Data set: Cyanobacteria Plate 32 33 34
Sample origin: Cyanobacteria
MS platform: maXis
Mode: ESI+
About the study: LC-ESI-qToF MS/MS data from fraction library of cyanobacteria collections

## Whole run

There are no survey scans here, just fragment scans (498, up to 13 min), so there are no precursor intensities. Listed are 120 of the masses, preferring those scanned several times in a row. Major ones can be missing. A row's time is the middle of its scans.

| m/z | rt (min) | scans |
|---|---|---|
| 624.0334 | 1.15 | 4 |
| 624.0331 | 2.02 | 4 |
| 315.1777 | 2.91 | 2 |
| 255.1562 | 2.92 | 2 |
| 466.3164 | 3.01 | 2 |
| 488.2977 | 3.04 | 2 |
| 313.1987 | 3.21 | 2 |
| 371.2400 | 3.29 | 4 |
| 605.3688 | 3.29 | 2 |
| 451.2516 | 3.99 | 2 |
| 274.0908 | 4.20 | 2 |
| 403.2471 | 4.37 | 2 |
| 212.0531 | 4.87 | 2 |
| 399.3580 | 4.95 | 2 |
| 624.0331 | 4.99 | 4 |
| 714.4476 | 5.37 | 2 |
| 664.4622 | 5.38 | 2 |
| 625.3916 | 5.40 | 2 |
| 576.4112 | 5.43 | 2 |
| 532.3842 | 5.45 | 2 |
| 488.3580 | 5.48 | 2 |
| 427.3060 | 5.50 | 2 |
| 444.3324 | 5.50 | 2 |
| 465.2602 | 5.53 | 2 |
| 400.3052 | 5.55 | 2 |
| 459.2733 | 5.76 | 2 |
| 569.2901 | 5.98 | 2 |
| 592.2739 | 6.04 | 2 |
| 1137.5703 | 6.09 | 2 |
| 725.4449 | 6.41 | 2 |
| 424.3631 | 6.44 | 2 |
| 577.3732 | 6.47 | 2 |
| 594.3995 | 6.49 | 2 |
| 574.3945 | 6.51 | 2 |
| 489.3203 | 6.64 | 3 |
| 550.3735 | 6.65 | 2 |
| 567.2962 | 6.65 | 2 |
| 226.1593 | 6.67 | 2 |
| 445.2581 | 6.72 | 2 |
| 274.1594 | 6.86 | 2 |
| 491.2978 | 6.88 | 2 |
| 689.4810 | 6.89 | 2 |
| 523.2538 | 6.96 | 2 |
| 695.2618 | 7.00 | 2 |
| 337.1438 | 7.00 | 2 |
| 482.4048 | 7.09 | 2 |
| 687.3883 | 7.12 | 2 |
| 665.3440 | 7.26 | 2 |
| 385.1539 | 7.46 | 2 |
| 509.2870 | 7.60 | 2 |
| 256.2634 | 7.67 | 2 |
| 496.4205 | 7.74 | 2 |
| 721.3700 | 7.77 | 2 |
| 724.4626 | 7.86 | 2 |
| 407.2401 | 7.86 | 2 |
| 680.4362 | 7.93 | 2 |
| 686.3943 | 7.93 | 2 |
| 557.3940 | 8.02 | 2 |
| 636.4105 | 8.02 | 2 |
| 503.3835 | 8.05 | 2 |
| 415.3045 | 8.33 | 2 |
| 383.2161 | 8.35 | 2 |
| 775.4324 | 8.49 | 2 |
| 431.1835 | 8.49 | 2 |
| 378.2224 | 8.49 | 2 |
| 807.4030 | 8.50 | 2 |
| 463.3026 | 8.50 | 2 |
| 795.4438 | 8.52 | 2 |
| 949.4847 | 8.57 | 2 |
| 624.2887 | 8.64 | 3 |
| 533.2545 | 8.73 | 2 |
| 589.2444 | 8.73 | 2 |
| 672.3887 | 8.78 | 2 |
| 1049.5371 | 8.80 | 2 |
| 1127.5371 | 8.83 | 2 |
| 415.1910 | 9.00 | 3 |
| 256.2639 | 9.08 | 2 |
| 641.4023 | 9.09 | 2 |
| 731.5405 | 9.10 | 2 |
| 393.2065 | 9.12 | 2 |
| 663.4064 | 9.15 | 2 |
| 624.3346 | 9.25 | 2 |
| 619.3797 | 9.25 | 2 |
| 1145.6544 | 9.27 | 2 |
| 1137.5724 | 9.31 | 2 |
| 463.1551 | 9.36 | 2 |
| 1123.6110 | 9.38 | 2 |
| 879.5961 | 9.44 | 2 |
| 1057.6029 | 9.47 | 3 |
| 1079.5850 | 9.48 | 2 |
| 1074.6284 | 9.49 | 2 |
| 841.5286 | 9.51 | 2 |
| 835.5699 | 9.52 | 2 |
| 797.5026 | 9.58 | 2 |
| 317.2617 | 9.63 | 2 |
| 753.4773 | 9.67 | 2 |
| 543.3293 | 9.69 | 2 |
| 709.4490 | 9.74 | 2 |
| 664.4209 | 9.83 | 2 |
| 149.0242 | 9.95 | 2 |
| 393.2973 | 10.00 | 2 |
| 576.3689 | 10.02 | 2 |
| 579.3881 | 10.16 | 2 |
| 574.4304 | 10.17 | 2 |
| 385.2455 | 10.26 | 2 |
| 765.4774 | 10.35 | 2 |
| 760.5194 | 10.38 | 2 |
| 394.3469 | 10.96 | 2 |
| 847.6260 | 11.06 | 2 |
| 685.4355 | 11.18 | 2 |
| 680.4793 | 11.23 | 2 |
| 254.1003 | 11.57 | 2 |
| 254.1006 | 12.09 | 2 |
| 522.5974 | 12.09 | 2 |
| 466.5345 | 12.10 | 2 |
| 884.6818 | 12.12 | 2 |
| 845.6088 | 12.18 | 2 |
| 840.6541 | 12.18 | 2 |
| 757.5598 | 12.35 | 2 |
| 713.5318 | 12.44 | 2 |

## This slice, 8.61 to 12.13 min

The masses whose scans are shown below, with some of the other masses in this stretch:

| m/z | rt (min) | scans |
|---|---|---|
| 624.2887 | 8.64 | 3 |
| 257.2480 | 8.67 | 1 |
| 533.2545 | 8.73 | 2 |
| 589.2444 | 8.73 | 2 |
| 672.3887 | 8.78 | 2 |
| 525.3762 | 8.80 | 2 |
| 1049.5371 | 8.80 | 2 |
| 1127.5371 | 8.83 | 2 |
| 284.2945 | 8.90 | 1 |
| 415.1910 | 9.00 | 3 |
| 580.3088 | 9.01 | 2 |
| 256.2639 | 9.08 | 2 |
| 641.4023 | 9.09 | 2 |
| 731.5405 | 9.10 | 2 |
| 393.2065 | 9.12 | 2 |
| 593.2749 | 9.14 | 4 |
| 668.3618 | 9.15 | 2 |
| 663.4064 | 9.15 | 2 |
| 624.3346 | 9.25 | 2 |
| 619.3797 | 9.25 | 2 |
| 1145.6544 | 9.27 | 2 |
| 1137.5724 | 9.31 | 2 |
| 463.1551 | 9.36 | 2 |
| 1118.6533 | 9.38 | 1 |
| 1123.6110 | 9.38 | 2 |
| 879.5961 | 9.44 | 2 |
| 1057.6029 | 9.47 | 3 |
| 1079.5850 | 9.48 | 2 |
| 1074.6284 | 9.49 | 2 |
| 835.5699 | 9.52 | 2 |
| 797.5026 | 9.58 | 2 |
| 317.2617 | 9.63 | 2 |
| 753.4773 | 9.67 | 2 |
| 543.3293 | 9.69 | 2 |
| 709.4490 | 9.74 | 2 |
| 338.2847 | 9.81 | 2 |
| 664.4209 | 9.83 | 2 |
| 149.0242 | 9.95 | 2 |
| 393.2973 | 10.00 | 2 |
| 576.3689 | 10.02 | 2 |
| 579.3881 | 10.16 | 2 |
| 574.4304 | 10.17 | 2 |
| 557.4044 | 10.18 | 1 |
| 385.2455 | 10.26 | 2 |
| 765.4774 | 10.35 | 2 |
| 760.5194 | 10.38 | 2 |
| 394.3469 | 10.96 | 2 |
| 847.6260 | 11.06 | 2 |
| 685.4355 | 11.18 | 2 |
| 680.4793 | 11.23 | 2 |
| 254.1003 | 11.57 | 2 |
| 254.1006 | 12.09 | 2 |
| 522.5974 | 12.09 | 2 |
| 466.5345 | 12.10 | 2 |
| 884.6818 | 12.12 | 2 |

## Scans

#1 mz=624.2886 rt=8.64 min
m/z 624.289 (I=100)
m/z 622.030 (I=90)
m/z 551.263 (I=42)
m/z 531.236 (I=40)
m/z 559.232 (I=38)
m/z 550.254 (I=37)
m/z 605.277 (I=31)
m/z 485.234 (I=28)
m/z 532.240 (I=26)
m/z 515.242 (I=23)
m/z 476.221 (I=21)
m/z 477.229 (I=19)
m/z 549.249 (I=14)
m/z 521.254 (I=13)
No confident match or formula.

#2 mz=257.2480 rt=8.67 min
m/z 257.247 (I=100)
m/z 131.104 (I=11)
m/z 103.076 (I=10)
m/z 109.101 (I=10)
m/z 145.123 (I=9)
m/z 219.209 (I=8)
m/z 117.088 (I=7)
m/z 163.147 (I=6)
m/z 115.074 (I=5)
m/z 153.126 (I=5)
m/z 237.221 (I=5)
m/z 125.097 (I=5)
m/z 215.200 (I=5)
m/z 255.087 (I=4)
C16H33O2+; most likely C16H32O2 as [M+H]+. No structure assigned.

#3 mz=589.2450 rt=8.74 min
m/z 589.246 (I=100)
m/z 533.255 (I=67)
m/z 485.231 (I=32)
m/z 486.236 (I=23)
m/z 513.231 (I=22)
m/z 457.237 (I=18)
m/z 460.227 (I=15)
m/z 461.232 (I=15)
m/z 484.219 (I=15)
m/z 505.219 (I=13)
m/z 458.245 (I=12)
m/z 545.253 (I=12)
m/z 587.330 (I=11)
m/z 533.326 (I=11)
Tentatively C=CC1=C(C)c2cc3[nH]c(cc4nc(c5c6[nH]c(cc1n2)c(C)c6C(=O)C5C(O)OC)C(C=CC(=O)O)=C4C)c(C)c3C=C (C35H32N4O5, [M+H]+).

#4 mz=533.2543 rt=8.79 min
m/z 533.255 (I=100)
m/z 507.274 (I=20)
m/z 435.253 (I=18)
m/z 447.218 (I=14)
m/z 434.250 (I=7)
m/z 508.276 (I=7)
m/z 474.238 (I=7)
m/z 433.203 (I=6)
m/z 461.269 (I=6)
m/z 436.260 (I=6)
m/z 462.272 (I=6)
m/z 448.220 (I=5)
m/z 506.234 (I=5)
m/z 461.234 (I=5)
Best ion formula, uncertain: C33H33N4O3+. This scan alone may not settle the call. Estimated probability 0.62.
Annotated peaks:
- 533.255 C33H33N4O3+ (precursor)
- 506.234 C31H30N4O3+•
- 474.238 C31H30N4O+•
- 461.269 C31H33N4+ (C2O3 lost)
- 461.234 C30H29N4O+ (C3H4O2 lost)
- 447.218 C29H27N4O+ (C4H6O2 lost)
- 435.253 C29H31N4+ (C4H2O3 lost)
- 434.250 C31H32NO+ (C2HN3O2 lost)
- 433.203 C28H25N4O+ (C5H8O2 lost)

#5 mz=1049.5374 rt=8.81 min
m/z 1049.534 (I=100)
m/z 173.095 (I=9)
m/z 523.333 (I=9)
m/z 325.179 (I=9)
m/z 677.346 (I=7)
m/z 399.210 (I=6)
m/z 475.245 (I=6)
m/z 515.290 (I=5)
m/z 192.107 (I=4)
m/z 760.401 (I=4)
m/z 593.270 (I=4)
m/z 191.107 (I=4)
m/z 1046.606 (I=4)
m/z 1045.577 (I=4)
Best ion formula, uncertain: C63H78NaO12+. Another ion of the same compound would help confirm this. Estimated probability 0.72.
Annotated peaks:
- 1049.534 C63H78NaO12+ (precursor)
- 760.401 C48H56O8+•
- 515.290 C35H40NaO2+
- 191.107 C12H15O2+
- 173.095 C12H13O+

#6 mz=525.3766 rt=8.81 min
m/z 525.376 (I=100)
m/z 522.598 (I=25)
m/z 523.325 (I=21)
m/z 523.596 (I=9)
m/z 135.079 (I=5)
Best ion formula, uncertain: C28H54NaO7+. This scan alone may not settle the call.

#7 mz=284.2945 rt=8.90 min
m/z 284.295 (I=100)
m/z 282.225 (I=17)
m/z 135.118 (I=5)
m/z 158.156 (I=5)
Best ion formula, uncertain: C18H38NO+.

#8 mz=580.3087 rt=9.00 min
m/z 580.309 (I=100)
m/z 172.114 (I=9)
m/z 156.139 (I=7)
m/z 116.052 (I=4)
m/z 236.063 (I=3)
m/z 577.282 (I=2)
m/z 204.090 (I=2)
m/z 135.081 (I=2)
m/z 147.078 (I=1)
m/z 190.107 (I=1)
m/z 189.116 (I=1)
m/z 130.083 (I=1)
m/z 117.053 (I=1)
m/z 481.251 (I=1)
Small ions: 156.139 C9H18NO+, 135.081 C9H11O+.

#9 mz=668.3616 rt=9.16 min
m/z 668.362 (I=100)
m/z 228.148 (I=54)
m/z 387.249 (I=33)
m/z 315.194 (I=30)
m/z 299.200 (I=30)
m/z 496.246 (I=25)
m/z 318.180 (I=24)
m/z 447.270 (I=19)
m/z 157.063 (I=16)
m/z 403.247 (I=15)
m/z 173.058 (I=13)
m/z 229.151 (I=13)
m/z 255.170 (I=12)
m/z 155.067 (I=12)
Unassigned.

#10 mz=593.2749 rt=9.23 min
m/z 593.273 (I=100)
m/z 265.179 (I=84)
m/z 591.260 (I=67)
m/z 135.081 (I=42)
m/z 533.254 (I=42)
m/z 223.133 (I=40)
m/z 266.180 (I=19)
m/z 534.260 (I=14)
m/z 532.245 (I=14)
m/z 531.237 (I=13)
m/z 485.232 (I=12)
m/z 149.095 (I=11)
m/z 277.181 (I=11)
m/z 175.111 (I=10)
Neutral losses: C2H4O2 to 533.254. Small ions: 135.081 C9H11O+.

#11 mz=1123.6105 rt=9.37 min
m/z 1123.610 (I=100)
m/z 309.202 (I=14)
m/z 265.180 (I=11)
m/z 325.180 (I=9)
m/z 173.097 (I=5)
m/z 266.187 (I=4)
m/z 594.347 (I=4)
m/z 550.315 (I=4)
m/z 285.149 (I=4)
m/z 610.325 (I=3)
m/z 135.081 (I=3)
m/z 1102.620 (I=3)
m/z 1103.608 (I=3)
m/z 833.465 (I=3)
Neutral losses: HF to 1103.608. Small ions: 135.081 C9H11O+.

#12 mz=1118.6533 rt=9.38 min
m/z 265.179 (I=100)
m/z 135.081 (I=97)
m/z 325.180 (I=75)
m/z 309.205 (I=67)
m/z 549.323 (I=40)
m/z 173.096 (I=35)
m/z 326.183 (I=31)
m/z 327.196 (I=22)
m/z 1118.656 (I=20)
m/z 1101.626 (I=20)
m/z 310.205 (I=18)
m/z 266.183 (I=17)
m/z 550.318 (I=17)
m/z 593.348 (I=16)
Neutral losses: NH3 to 1101.626.

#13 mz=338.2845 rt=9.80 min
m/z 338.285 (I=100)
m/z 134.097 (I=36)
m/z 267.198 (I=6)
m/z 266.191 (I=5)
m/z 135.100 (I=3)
Ion formula C24H36N+; adduct and structure open. Estimated probability 1.00. Class: Benzene and substituted derivatives.
Annotated peaks:
- 338.285 C24H36N+ (precursor)
- 267.198 C19H25N+•
- 266.191 C19H24N+ (C5H12 lost)
- 134.097 C9H12N+

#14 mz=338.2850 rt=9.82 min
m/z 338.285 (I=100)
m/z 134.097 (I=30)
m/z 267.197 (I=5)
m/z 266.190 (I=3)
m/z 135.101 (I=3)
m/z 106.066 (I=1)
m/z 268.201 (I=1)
Ion formula C24H36N+; adduct and structure open. Estimated probability 1.00. Class: Benzene and substituted derivatives.
Annotated peaks:
- 338.285 C24H36N+ (precursor)
- 267.197 C19H25N+•
- 266.190 C19H24N+ (C5H12 lost)
- 134.097 C9H12N+

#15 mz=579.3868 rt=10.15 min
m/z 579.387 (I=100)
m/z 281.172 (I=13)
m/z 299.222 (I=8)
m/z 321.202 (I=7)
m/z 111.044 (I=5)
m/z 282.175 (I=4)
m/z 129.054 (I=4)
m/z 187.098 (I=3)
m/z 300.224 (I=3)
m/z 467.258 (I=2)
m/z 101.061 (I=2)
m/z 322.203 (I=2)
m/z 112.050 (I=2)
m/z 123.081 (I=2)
C31H56NaO8+; most likely C31H56O8 as [M+Na]+. No structure assigned. Estimated probability 0.97.
Annotated peaks:
- 579.387 C31H56NaO8+ (precursor)
- 467.258 C23H40NaO8+ (C8H16 lost)
- 321.202 C17H30NaO4+
- 299.222 C17H31O4+
- 281.172 C14H26NaO4+
- 187.098 C9H15O4+
- 129.054 C6H9O3+
- 123.081 C8H11O+
- 111.044 C6H7O2+

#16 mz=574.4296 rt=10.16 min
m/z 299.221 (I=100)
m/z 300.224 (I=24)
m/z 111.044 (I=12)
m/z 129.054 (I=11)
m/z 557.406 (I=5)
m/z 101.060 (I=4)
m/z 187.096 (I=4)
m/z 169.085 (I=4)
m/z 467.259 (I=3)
Elutes with scan 15, and together they fit one molecule, C31H56O8, as [M+Na]+ there and [M+NH4]+ here. So this ion is probably C31H60NO8+.
Annotated peaks:
- 557.406 C31H57O8+ (NH3 lost)
- 299.221 C17H31O4+
- 187.096 C9H15O4+
- 129.054 C6H9O3+
- 111.044 C6H7O2+
- 101.060 C5H9O2+

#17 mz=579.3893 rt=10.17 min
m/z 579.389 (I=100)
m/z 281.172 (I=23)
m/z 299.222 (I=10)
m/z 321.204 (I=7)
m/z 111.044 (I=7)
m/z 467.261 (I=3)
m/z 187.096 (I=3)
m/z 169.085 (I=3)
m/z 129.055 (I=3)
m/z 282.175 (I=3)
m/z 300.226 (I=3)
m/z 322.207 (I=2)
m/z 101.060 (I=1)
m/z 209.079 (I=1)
C31H56NaO8+; most likely C31H56O8 as [M+Na]+. No structure assigned. Estimated probability 0.98.
Annotated peaks:
- 579.389 C31H56NaO8+ (precursor)
- 467.261 C23H40NaO8+ (C8H16 lost)
- 299.222 C17H31O4+
- 281.172 C14H26NaO4+
- 209.079 C9H14NaO4+
- 187.096 C9H15O4+
- 169.085 C9H13O3+
- 129.055 C6H9O3+
- 111.044 C6H7O2+
- 101.060 C5H9O2+

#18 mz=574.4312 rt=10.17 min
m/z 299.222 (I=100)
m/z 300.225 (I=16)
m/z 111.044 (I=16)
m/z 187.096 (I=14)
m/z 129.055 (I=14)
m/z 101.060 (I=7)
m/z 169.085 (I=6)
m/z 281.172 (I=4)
Appears at about the same time as scan 15, and the two masses fit one molecule, C31H56O8, as [M+Na]+ there and [M+NH4]+ here. So this ion is probably C31H60NO8+.
Annotated peaks:
- 299.222 C17H31O4+
- 187.096 C9H15O4+
- 169.085 C9H13O3+
- 129.055 C6H9O3+
- 111.044 C6H7O2+
- 101.060 C5H9O2+

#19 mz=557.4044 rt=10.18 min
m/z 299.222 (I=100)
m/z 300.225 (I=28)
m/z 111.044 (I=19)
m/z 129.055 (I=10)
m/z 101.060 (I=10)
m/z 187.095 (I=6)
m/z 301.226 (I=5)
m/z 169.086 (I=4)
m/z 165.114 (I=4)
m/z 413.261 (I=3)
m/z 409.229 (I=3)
Appears at about the same time as scan 15, and together they fit one molecule, C31H56O8, as [M+Na]+ there and [M+H]+ here. The ion is then C31H57O8+.
Annotated peaks:
- 299.222 C17H31O4+
- 187.095 C9H15O4+
- 169.086 C9H13O3+
- 129.055 C6H9O3+
- 111.044 C6H7O2+
- 101.060 C5H9O2+

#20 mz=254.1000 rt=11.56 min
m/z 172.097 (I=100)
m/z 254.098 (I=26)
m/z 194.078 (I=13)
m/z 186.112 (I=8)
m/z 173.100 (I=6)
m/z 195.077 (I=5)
C10H17NNaO5+; most likely C10H17NO5 as [M+Na]+. No structure assigned. Estimated probability 0.91. Class: Carboxylic acids and derivatives.
Annotated peaks:
- 254.098 C10H17NNaO5+ (precursor)
- 194.078 C8H13NNaO3+ (C2H4O2 lost)
- 186.112 C9H16NO3+ (CHNaO2 lost)
- 172.097 C8H14NO3+ (C2H3NaO2 lost)
Chance of each structure for C10H17NO5 [M+Na]+:
- 2-[acetyl(2-acetyloxyethyl)amino]ethyl acetate, CC(=O)OCCN(CCOC(C)=O)C(C)=O (0.42)
- (2-acetamido-3-acetyloxybutyl) acetate, CC(=O)NC(COC(C)=O)C(C)OC(C)=O (0.04)
- CC(=O)OCC(COC(C)=O)N(C)C(C)=O (in silico) (0.03)
- something else (0.51)

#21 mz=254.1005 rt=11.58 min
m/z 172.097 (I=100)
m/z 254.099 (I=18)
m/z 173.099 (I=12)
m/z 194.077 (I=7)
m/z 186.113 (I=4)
C10H17NNaO5+; most likely C10H17NO5 as [M+Na]+. No structure assigned. Estimated probability 0.91. Class: Carboxylic acids and derivatives.
Annotated peaks:
- 254.099 C10H17NNaO5+ (precursor)
- 172.097 C8H14NO3+ (C2H3NaO2 lost)
Chance of each structure for C10H17NO5 [M+Na]+:
- 2-[acetyl(2-acetyloxyethyl)amino]ethyl acetate, CC(=O)OCCN(CCOC(C)=O)C(C)=O (0.42)
- (2-acetamido-3-acetyloxybutyl) acetate, CC(=O)NC(COC(C)=O)C(C)OC(C)=O (0.04)
- CC(=O)OCC(COC(C)=O)N(C)C(C)=O (in silico) (0.03)
- something else (0.51)

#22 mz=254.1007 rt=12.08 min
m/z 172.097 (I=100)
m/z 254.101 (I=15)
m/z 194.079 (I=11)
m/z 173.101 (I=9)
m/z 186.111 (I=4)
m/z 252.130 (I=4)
C10H17NNaO5+; most likely C10H17NO5 as [M+Na]+. No structure assigned. Estimated probability 0.91. Class: Carboxylic acids and derivatives.
Annotated peaks:
- 254.101 C10H17NNaO5+ (precursor)
- 194.079 C8H13NNaO3+ (C2H4O2 lost)
- 172.097 C8H14NO3+ (C2H3NaO2 lost)
Chance of each structure for C10H17NO5 [M+Na]+:
- 2-[acetyl(2-acetyloxyethyl)amino]ethyl acetate, CC(=O)OCCN(CCOC(C)=O)C(C)=O (0.42)
- (2-acetamido-3-acetyloxybutyl) acetate, CC(=O)NC(COC(C)=O)C(C)OC(C)=O (0.04)
- CC(=O)OCC(COC(C)=O)N(C)C(C)=O (in silico) (0.03)
- something else (0.51)

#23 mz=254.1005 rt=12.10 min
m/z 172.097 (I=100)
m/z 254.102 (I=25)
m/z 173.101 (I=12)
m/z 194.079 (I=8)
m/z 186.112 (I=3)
C10H17NNaO5+; most likely C10H17NO5 as [M+Na]+. No structure assigned. Estimated probability 0.91. Class: Carboxylic acids and derivatives.
Annotated peaks:
- 254.102 C10H17NNaO5+ (precursor)
- 194.079 C8H13NNaO3+ (C2H4O2 lost)
- 172.097 C8H14NO3+ (C2H3NaO2 lost)
Chance of each structure for C10H17NO5 [M+Na]+:
- 2-[acetyl(2-acetyloxyethyl)amino]ethyl acetate, CC(=O)OCCN(CCOC(C)=O)C(C)=O (0.42)
- (2-acetamido-3-acetyloxybutyl) acetate, CC(=O)NC(COC(C)=O)C(C)OC(C)=O (0.04)
- CC(=O)OCC(COC(C)=O)N(C)C(C)=O (in silico) (0.03)
- something else (0.51)

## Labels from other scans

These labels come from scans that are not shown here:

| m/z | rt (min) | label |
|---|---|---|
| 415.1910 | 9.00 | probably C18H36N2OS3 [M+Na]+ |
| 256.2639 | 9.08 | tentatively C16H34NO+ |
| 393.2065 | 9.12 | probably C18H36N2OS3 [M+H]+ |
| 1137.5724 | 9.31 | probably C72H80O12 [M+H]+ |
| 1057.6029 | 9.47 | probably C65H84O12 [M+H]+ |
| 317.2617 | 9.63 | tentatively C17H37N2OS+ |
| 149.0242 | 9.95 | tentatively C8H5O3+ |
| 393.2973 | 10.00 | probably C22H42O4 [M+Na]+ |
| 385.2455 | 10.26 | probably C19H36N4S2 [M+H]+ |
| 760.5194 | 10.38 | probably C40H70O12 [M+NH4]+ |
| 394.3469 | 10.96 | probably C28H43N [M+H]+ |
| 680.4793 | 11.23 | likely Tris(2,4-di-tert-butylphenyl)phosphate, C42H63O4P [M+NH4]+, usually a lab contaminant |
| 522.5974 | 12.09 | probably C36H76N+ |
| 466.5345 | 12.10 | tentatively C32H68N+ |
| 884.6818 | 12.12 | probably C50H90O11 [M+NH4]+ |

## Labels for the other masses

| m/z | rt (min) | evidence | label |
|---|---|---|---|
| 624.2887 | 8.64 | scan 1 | unassigned |
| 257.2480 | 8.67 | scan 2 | probably C16H32O2 [M+H]+ |
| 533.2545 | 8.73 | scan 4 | tentatively C33H33N4O3+ |
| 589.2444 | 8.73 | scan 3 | tentatively C=CC1=C(C)c2cc3[nH]c(cc4nc(c5c6[nH]c(cc1n2)c(C)c6C(=O)C5C(O)OC)C(C=CC(=O)O)=C4C)c(C)c3C=C, C35H32N4O5 [M+H]+ |
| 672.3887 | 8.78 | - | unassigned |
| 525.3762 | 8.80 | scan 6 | tentatively C28H54NaO7+ |
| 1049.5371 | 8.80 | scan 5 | tentatively C63H78NaO12+ |
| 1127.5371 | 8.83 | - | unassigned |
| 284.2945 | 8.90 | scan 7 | tentatively C18H38NO+ |
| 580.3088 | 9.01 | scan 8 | unassigned |
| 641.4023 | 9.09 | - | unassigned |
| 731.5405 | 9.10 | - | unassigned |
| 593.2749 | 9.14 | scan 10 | unassigned |
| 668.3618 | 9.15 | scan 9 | unassigned |
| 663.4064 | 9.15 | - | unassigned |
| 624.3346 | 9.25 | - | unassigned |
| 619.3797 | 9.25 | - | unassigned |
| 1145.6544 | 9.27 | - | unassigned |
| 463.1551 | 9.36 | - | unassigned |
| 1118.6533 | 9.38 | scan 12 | unassigned |
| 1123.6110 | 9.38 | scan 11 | unassigned |
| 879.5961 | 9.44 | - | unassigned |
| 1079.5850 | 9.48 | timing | probably [M+Na]+ of the molecule that gives 1057.6029 (C65H84O12) |
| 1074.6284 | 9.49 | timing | probably [M+NH4]+ of the molecule that gives 1057.6029 (C65H84O12) |
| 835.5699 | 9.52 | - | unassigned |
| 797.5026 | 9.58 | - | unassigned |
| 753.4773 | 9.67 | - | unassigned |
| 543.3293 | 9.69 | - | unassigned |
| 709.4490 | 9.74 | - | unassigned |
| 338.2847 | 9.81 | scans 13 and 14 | C24H36N+ |
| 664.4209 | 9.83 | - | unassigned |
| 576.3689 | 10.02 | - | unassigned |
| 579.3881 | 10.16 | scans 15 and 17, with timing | probably [M+Na]+ of the molecule that gives 574.4304 (C31H56O8) |
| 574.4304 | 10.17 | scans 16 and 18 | probably C31H56O8 [M+NH4]+ |
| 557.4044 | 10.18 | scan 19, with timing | probably [M+H]+ of the molecule that gives 574.4304 (C31H56O8) |
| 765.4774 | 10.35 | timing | probably [M+Na]+ of the molecule that gives 760.5194 (C40H70O12) |
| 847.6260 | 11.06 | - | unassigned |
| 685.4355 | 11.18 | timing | probably [M+Na]+ of the molecule that gives 680.4793 (likely Tris(2,4-di-tert-butylphenyl)phosphate), usually a lab contaminant |
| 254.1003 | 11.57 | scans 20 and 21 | probably C10H17NO5 [M+Na]+ |
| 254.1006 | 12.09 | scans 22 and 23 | probably C10H17NO5 [M+Na]+ |

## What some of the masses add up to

- At 9.47 min, 3 masses probably come from one molecule, C65H84O12: 1057.6029 [M+H]+, 1079.5850 [M+Na]+ and 1074.6284 [M+NH4]+.
- At 10.17 min, 3 masses probably come from one molecule, C31H56O8: 574.4304 [M+NH4]+, 557.4044 [M+H]+ and 579.3881 [M+Na]+.
- At 10.38 min, 2 masses probably come from one molecule, C40H70O12: 760.5194 [M+NH4]+ and 765.4774 [M+Na]+.
- At 11.23 min, 2 masses probably come from one molecule, likely Tris(2,4-di-tert-butylphenyl)phosphate (C42H63O4P), usually a lab contaminant: 680.4793 [M+NH4]+ and 685.4355 [M+Na]+.